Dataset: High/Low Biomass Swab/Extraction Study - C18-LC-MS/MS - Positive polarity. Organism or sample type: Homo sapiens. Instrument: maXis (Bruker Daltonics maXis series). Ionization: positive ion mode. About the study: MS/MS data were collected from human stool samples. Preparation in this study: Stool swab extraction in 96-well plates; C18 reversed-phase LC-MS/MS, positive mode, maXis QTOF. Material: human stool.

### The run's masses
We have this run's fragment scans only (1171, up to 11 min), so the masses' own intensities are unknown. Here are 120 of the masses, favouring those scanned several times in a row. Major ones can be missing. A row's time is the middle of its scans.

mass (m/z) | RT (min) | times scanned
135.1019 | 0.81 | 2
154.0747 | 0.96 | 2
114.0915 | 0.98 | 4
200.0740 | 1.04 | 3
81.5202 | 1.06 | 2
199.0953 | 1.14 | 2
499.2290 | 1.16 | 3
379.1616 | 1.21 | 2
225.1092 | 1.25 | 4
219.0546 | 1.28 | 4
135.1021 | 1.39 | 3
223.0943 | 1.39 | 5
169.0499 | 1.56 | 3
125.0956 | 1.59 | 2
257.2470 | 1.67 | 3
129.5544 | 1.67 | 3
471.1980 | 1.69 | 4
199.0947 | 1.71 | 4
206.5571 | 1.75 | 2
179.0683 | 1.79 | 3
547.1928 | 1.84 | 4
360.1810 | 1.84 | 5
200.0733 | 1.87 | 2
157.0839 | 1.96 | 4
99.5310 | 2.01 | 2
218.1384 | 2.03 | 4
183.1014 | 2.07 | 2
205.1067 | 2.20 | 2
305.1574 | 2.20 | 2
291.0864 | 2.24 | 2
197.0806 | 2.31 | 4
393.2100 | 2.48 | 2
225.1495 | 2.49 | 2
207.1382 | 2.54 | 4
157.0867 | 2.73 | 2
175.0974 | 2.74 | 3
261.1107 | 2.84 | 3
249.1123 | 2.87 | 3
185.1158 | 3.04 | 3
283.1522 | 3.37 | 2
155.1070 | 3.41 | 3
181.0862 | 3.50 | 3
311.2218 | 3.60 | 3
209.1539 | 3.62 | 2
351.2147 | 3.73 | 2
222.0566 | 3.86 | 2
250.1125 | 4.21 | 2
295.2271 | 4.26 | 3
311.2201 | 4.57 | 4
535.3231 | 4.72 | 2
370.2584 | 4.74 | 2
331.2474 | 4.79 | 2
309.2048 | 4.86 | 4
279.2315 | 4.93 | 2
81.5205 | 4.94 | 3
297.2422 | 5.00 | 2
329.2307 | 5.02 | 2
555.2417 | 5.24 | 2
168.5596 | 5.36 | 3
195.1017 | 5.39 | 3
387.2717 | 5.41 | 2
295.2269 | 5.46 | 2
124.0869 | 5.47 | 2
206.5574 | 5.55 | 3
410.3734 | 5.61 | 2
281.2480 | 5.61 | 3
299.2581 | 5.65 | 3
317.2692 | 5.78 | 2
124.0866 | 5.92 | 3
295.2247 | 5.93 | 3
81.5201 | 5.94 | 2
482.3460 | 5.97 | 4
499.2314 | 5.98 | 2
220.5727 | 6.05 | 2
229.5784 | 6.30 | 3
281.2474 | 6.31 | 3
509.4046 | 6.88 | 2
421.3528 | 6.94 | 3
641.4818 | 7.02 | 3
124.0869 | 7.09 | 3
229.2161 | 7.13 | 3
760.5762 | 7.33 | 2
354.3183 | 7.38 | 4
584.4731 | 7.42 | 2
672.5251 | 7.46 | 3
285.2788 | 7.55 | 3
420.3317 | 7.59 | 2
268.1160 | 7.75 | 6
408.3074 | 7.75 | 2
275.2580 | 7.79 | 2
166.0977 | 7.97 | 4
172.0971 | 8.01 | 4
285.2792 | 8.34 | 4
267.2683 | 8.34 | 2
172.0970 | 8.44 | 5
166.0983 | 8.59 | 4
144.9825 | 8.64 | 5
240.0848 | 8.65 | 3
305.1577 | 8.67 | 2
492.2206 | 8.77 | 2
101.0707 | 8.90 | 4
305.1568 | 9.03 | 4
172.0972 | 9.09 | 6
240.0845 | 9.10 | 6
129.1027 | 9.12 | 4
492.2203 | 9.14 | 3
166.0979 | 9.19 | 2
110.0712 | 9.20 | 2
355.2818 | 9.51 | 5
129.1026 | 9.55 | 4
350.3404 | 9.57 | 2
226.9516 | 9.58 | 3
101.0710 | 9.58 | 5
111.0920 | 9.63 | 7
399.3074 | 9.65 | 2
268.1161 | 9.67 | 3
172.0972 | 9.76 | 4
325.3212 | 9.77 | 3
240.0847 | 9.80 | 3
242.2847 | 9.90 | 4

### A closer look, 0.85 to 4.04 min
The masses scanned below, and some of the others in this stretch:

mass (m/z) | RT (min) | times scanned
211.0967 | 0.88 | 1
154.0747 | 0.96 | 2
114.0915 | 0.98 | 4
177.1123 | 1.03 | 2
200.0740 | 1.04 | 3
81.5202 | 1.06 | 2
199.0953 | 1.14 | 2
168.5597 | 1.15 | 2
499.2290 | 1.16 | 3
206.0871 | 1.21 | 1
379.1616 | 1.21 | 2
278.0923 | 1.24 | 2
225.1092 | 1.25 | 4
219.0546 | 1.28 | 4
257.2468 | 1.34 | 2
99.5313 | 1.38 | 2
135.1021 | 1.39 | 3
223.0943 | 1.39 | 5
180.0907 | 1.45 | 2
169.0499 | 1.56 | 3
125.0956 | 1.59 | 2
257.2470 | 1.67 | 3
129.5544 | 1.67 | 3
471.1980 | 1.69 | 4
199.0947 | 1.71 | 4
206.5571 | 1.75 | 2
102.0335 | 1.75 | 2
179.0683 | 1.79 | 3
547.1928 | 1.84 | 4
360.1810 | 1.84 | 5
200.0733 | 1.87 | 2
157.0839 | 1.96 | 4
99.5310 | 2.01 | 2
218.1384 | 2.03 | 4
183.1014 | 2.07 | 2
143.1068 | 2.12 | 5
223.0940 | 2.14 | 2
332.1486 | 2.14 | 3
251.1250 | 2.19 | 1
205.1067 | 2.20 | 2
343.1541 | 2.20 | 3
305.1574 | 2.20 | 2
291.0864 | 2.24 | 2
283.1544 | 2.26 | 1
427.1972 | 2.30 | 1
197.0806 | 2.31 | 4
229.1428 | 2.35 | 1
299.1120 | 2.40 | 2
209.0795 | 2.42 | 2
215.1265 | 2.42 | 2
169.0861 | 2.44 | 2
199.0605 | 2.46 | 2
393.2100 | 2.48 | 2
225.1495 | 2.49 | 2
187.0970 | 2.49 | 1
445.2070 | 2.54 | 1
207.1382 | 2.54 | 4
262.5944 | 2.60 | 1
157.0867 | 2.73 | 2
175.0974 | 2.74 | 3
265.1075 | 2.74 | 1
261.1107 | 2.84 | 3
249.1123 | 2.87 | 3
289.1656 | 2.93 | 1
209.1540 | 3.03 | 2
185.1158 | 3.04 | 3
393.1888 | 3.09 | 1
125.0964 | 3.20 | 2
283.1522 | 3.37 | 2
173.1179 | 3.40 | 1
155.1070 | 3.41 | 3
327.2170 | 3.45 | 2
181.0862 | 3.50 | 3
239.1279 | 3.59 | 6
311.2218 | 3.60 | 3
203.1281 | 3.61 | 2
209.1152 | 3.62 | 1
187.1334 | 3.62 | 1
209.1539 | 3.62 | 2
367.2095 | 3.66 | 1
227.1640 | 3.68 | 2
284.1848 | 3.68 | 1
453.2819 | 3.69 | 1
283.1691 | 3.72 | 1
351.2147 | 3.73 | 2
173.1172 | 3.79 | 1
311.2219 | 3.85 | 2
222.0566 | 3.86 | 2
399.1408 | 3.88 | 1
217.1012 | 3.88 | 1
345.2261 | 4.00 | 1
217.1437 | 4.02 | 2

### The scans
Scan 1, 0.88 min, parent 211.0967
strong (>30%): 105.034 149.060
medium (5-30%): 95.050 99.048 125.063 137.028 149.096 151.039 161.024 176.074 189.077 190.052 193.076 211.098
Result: Composition C11H15O4+; not identified further.
Chance of each structure for C11H14O4 [M+H]+:
  0.20 2-(2-Hydroxyethoxy)ethyl benzoate, O=C(OCCOCCO)c1ccccc1
  0.80 none of these
Peak formulas, by exact mass:
  95.050 C6H7O+
  105.034 C7H5O+
  149.060 C9H9O2+ (C2H6O2 lost)
  149.096 C10H13O+ (CH2O3 lost)
  151.039 C8H7O3+ (C3H8O lost)
  211.098 C11H15O4+ (precursor)

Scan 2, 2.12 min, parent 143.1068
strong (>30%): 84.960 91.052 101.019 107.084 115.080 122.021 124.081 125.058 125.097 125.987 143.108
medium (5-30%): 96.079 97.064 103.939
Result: Composition C8H15O2+; not identified further. Some main peaks are unassigned, so the spectrum may be mixed.

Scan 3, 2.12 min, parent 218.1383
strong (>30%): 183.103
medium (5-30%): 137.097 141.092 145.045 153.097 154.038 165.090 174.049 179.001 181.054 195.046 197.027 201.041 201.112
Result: Composition C10H20NO4+; not identified further.

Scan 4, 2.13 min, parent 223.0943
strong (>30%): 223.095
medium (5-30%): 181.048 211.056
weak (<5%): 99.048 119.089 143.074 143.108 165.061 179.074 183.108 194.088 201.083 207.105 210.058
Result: Best ion formula, uncertain: C10H16NaO4+. This ion alone may not settle the call.

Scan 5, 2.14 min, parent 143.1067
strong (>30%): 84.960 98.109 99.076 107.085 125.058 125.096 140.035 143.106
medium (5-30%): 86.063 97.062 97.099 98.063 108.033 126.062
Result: Composition C8H15O2+; not identified further.

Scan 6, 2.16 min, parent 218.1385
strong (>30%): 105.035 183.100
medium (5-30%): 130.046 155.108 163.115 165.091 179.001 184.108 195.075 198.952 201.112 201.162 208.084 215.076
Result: Best ion formula, uncertain: C10H20NO4+.

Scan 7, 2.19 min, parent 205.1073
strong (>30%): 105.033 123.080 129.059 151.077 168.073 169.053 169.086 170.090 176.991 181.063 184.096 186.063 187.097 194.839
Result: Best ion formula, uncertain: C9H17O5+. Some main peaks are unassigned, so the spectrum may be mixed.

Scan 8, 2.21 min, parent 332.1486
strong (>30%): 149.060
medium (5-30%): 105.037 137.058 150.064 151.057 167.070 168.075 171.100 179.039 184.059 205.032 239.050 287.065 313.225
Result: Best ion formula, uncertain: C18H22NO5+. A better scan would help confirm this.
Peak formulas, by exact mass:
  137.058 C8H9O2+
  149.060 C9H9O2+
  167.070 C9H11O3+

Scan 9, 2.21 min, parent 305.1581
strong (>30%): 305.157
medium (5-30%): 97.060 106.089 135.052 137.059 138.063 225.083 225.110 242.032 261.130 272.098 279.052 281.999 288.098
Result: Best ion formula, uncertain: C12H26NaO7+. This ion alone may not settle the call.

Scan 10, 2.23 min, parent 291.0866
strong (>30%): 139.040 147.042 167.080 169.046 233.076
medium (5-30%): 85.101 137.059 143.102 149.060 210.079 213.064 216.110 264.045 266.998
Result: Best ion formula, uncertain: C15H15O6+. Some main peaks are unassigned, so the spectrum may be mixed.

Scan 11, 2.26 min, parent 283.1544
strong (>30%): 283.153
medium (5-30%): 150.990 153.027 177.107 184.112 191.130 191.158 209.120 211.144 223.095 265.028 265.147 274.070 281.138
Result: Best ion formula, uncertain: C15H23O5+. A better scan would help confirm this. Some main peaks are unassigned, so the spectrum may be mixed.

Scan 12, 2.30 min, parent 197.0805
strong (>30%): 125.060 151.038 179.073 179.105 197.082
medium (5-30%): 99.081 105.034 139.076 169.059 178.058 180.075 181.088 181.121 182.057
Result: Best ion formula, uncertain: C10H13O4+.

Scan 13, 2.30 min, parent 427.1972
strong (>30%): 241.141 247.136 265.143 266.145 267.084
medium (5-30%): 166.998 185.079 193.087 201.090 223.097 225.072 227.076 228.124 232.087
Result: Neutral losses: C6H10O5 to 265.143. No formula scored well. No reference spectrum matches.

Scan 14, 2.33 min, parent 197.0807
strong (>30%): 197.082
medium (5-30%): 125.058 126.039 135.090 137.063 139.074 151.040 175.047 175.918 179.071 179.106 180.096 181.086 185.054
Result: Composition C10H13O4+; not identified further.

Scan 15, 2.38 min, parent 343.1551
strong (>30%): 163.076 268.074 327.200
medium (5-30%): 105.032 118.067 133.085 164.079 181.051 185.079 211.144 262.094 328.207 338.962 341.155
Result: C20H23O5+; most likely C20H22O5 as [M+H]+. No structure assigned.

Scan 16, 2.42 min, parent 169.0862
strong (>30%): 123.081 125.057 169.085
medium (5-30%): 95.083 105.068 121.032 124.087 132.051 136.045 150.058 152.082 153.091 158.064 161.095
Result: Composition C9H13O3+; not identified further.

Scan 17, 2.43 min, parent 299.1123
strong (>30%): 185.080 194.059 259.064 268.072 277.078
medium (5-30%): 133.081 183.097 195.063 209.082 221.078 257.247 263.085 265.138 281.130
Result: Best ion formula, uncertain: C14H19O7+. Possibly formed in the source. Some main peaks are unassigned, so the spectrum may be mixed.

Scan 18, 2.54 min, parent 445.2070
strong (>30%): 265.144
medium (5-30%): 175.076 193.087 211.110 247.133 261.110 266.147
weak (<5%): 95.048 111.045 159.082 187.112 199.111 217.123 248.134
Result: Level 3: C21H32O10 | [M+H]+ | C1(O)C(O)C(CO)OC(OC2CC3(C)COC(C)(C2)C3(O)C=CC(C)=CC(=O)O)C1O or isomer. Compound class: Lipids and lipid-like molecules > Prenol lipids.
Peak formulas, by exact mass:
  95.048 C6H7O+
  111.045 C6H7O2+
  175.076 C11H11O2+
  187.112 C13H15O+
  193.087 C11H13O3+
  199.111 C14H15O+
  211.110 C15H15O+
  217.123 C14H17O2+
  247.133 C15H19O3+
  265.144 C15H21O4+

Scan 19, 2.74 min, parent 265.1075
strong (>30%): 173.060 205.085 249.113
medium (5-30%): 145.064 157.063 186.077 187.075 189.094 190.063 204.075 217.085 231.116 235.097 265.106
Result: Best ion formula, uncertain: C14H17O5+.

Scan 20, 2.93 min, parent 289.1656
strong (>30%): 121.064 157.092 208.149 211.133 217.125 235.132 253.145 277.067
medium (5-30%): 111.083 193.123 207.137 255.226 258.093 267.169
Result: Neutral losses: 2 H2O to 253.145, 3 H2O to 235.132. No formula scored well. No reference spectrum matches.

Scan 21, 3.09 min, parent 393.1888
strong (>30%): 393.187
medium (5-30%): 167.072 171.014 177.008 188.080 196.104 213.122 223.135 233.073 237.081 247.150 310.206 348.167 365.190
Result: Composition C19H30NaO7+; not identified further. This ion alone may not settle the call. Some main peaks are unassigned, so the spectrum may be mixed.

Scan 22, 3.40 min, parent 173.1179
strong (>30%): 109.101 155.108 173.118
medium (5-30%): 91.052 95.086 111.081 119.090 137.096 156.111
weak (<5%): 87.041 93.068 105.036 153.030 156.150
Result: C9H17O3+; most likely C9H16O3 as [M+H]+. No structure assigned.
Chance of each structure for C9H16O3 [M+H]+:
  0.20 4-oxononanoic acid, CCCCCC(=O)CCC(=O)O
  0.06 6-(2-hydroxybutyl)oxan-2-one, CCC(O)CC1CCCC(=O)O1
  0.74 none of these
Peak formulas, by exact mass:
  95.086 C7H11+ (C2H6O3 lost)
  109.101 C8H13+ (CH2O2 + H2O lost)
  111.081 C7H11O+ (C2H6O2 lost)
  137.096 C9H13O+ (2 H2O lost)
  155.108 C9H15O2+ (H2O lost)
  173.118 C9H17O3+ (precursor)

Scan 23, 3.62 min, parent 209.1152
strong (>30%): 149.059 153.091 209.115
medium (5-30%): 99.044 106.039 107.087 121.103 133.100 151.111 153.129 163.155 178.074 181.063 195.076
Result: By mass alone: 153.129 C10H17O+. No formula scored well. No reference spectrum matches.

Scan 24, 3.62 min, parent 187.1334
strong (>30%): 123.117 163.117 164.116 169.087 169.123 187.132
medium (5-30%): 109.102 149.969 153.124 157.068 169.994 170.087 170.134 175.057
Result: Composition C10H19O3+; not identified further. Some main peaks are unassigned, so the spectrum may be mixed.

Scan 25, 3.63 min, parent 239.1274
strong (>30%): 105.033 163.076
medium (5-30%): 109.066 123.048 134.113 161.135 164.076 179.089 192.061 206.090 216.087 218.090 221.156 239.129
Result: Best ion formula, uncertain: C13H19O4+. A better scan would help confirm this. Some main peaks are unassigned, so the spectrum may be mixed.

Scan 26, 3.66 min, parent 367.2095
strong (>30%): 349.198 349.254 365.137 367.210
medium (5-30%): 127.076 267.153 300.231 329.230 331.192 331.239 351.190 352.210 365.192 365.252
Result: Best ion formula, uncertain: C18H32NaO6+. This ion alone may not settle the call.

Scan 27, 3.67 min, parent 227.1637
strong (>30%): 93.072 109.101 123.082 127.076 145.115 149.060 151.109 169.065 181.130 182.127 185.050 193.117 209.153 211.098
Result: Best ion formula, uncertain: C13H23O3+. Some main peaks are unassigned, so the spectrum may be mixed.

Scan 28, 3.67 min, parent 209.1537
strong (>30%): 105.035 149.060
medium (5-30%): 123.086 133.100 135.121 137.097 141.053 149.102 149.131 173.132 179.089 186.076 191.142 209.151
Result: Best ion formula, uncertain: C13H21O2+. Some main peaks are unassigned, so the spectrum may be mixed.

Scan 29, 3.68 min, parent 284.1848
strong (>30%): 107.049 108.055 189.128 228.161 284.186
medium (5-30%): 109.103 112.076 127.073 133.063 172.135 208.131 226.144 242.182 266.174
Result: Best ion formula, uncertain: C15H26NO4+.

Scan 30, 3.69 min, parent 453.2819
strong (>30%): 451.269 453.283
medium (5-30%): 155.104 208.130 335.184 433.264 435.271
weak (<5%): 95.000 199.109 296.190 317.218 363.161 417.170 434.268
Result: Neutral losses: H2O to 435.271. No formula scored well. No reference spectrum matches.

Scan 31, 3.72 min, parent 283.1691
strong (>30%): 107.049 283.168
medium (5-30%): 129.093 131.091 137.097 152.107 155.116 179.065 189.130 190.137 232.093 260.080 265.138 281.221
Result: Best ion formula, uncertain: C19H23O2+. A better scan would help confirm this. Some main peaks are unassigned, so the spectrum may be mixed.

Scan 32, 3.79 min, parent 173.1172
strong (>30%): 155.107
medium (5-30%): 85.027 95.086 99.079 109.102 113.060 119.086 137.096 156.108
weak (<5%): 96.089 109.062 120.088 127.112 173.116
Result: C9H17O3+; most likely C9H16O3 as [M+H]+. No structure assigned.
Chance of each structure for C9H16O3 [M+H]+:
  0.20 4-oxononanoic acid, CCCCCC(=O)CCC(=O)O
  0.06 6-(2-hydroxybutyl)oxan-2-one, CCC(O)CC1CCCC(=O)O1
  0.74 none of these
Peak formulas, by exact mass:
  85.027 C4H5O2+ (C5H12O lost)
  95.086 C7H11+ (C2H6O3 lost)
  109.102 C8H13+ (CH2O2 + H2O lost)
  113.060 C6H9O2+ (C3H8O lost)
  119.086 C9H11+ (3 H2O lost)
  137.096 C9H13O+ (2 H2O lost)
  155.107 C9H15O2+ (H2O lost)
  173.116 C9H17O3+ (precursor)

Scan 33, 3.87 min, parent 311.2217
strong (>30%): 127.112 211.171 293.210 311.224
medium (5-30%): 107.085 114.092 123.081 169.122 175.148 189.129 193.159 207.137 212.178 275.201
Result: Composition C18H31O4+; not identified further.
Peak formulas, by exact mass:
  107.085 C8H11+
  123.081 C8H11O+
  127.112 C8H15O+
  169.122 C10H17O2+
  175.148 C13H19+
  193.159 C13H21O+
  207.137 C13H19O2+
  211.171 C13H23O2+
  275.201 C18H27O2+ (2 H2O lost)
  293.210 C18H29O3+ (H2O lost)
  311.224 C18H31O4+ (precursor)

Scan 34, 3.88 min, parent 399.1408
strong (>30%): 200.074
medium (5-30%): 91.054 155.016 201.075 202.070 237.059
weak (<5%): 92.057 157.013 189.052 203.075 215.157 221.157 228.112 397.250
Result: Best ion formula, uncertain: C18H27N2O4S2+. This ion alone may not settle the call.
Peak formulas, by exact mass:
  91.054 C7H7+
  155.016 C7H7O2S+
  200.074 C9H14NO2S+
  202.070 C12H12NS+
  237.059 C12H13O3S+

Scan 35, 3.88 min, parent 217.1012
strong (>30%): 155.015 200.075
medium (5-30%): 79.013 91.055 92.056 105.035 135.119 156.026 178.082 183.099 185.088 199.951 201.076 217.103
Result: C9H17N2O2S+; most likely C9H13NO2S as [M+NH4]+. No structure assigned. Likely class: Benzene and substituted derivatives.
Chance of each structure for C9H13NO2S [M+NH4]+:
  0.10 N1,N1,4-trimethylbenzene-1-sulfonamide, Cc1ccc(S(=O)(=O)N(C)C)cc1
  0.04 Ethyl tosylamide, CCNS(=O)(=O)c1ccc(C)cc1
  0.86 none of these
Peak formulas, by exact mass:
  91.055 C7H7+
  105.035 C7H5O+
  200.075 C9H14NO2S+ (NH3 lost)
  217.103 C9H17N2O2S+ (precursor)

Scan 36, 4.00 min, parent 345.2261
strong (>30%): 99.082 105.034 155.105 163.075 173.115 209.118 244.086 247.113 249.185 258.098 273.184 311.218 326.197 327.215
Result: Neutral losses: H2O to 327.215. No formula scored well. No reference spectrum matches.

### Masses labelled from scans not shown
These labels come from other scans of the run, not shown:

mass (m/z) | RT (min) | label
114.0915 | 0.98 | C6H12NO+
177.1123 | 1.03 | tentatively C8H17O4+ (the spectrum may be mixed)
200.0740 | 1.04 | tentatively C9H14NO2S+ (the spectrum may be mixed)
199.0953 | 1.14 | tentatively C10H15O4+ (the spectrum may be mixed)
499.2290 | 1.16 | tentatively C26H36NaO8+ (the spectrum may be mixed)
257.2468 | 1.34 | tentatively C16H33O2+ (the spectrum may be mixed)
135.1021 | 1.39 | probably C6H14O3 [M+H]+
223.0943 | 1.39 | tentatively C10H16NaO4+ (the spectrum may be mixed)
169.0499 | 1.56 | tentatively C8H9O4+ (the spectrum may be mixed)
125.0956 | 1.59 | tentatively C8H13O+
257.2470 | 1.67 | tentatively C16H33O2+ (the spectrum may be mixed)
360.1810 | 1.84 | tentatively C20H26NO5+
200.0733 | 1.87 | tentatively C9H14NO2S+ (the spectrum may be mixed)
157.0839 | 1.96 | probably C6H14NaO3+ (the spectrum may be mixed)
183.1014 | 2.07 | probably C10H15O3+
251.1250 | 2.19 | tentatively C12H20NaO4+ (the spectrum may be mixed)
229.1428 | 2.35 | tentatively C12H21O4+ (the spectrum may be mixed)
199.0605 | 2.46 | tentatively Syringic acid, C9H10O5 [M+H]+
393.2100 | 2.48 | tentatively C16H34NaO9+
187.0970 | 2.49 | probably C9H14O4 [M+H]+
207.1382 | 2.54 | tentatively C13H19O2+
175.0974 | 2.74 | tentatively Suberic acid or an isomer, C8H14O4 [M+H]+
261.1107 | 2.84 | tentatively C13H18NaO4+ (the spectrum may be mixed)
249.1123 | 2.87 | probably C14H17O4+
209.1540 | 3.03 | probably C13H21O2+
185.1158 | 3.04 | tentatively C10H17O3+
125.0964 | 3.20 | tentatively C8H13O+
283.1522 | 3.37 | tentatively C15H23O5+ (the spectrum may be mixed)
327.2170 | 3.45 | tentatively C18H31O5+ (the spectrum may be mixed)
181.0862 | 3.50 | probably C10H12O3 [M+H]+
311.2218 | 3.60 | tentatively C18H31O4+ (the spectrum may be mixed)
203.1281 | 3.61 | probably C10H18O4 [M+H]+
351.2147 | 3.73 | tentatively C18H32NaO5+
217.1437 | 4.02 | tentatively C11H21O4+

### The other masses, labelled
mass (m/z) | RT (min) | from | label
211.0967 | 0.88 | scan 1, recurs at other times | C11H15O4+ (perhaps background, or a peak's tail)
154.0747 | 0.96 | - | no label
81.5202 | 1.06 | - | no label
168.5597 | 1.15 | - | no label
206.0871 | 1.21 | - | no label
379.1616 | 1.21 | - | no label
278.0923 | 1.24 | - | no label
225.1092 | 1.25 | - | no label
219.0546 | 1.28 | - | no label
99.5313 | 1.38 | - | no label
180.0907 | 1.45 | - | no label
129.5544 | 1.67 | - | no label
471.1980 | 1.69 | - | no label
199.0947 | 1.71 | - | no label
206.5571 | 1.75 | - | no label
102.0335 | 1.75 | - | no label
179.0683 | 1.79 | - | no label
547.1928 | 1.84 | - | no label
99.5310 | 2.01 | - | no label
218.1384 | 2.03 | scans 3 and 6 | probably C10H20NO4+
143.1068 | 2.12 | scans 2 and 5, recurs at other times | probably C8H15O2+ (the spectrum may be mixed) (perhaps background, or a peak's tail)
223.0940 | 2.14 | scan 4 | tentatively C10H16NaO4+
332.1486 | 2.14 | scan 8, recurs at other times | tentatively C18H22NO5+ (perhaps background, or a peak's tail)
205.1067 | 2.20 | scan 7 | tentatively C9H17O5+ (the spectrum may be mixed)
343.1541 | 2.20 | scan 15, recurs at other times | probably C20H22O5 [M+H]+ (perhaps background, or a peak's tail)
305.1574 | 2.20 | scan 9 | tentatively C12H26NaO7+
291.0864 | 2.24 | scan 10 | tentatively C15H15O6+ (the spectrum may be mixed)
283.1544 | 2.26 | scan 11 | tentatively C15H23O5+ (the spectrum may be mixed)
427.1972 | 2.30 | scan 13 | no label
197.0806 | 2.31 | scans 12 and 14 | tentatively C10H13O4+
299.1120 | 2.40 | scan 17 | tentatively C14H19O7+ (the spectrum may be mixed)
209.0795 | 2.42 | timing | probably [M+Na]+ of the molecule that gives 187.0970 (C9H14O4)
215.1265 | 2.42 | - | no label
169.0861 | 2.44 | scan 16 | probably C9H13O3+
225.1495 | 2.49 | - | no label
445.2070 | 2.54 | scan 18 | tentatively CC(C=CC1(O)C2(C)COC1(C)CC(OC1OC(CO)C(O)C(O)C1O)C2)=CC(=O)O or an isomer, C21H32O10 [M+H]+
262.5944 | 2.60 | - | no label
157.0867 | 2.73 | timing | probably [M+H-H2O]+ of the molecule that gives 175.0974 (tentatively Suberic acid or an isomer)
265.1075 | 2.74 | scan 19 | tentatively C14H17O5+
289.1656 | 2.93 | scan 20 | no label
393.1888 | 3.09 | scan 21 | probably C19H30NaO7+ (the spectrum may be mixed)
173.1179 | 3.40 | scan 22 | probably C9H16O3 [M+H]+
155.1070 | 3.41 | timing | probably [M+H-H2O]+ of the molecule that gives 173.1179 (C9H16O3)
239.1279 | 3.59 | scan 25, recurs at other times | tentatively C13H19O4+ (the spectrum may be mixed) (perhaps background, or a peak's tail)
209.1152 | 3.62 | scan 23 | no label
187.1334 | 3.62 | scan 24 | probably C10H19O3+ (the spectrum may be mixed)
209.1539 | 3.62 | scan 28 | tentatively C13H21O2+ (the spectrum may be mixed)
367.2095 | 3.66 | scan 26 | tentatively C18H32NaO6+
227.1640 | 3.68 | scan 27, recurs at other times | tentatively C13H23O3+ (the spectrum may be mixed) (perhaps background, or a peak's tail)
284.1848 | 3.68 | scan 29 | tentatively C15H26NO4+
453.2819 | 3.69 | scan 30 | no label
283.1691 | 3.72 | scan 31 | tentatively C19H23O2+ (the spectrum may be mixed)
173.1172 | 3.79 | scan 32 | probably C9H16O3 [M+H]+
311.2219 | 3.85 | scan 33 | C18H31O4+
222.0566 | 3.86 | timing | probably [M+Na]+ of the molecule that gives 217.1012 (C9H13NO2S)
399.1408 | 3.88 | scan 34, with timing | probably [2M+H]+ of the molecule that gives 217.1012 (C9H13NO2S)
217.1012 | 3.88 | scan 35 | probably C9H13NO2S [M+NH4]+
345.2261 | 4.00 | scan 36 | no label

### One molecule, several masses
- At 2.49 min, 2 masses probably come from one molecule, C9H14O4: 187.0970 [M+H]+ and 209.0795 [M+Na]+.
- At 2.74 min, 2 masses probably come from one molecule, tentatively Suberic acid or an isomer (C8H14O4): 175.0974 [M+H]+ and 157.0867 [M+H-H2O]+.
- At 3.40 min, 2 masses probably come from one molecule, C9H16O3: 173.1179 [M+H]+ and 155.1070 [M+H-H2O]+.
- At 3.88 min, 3 masses probably come from one molecule, C9H13NO2S: 217.1012 [M+NH4]+, 222.0566 [M+Na]+ and 399.1408 [2M+H]+.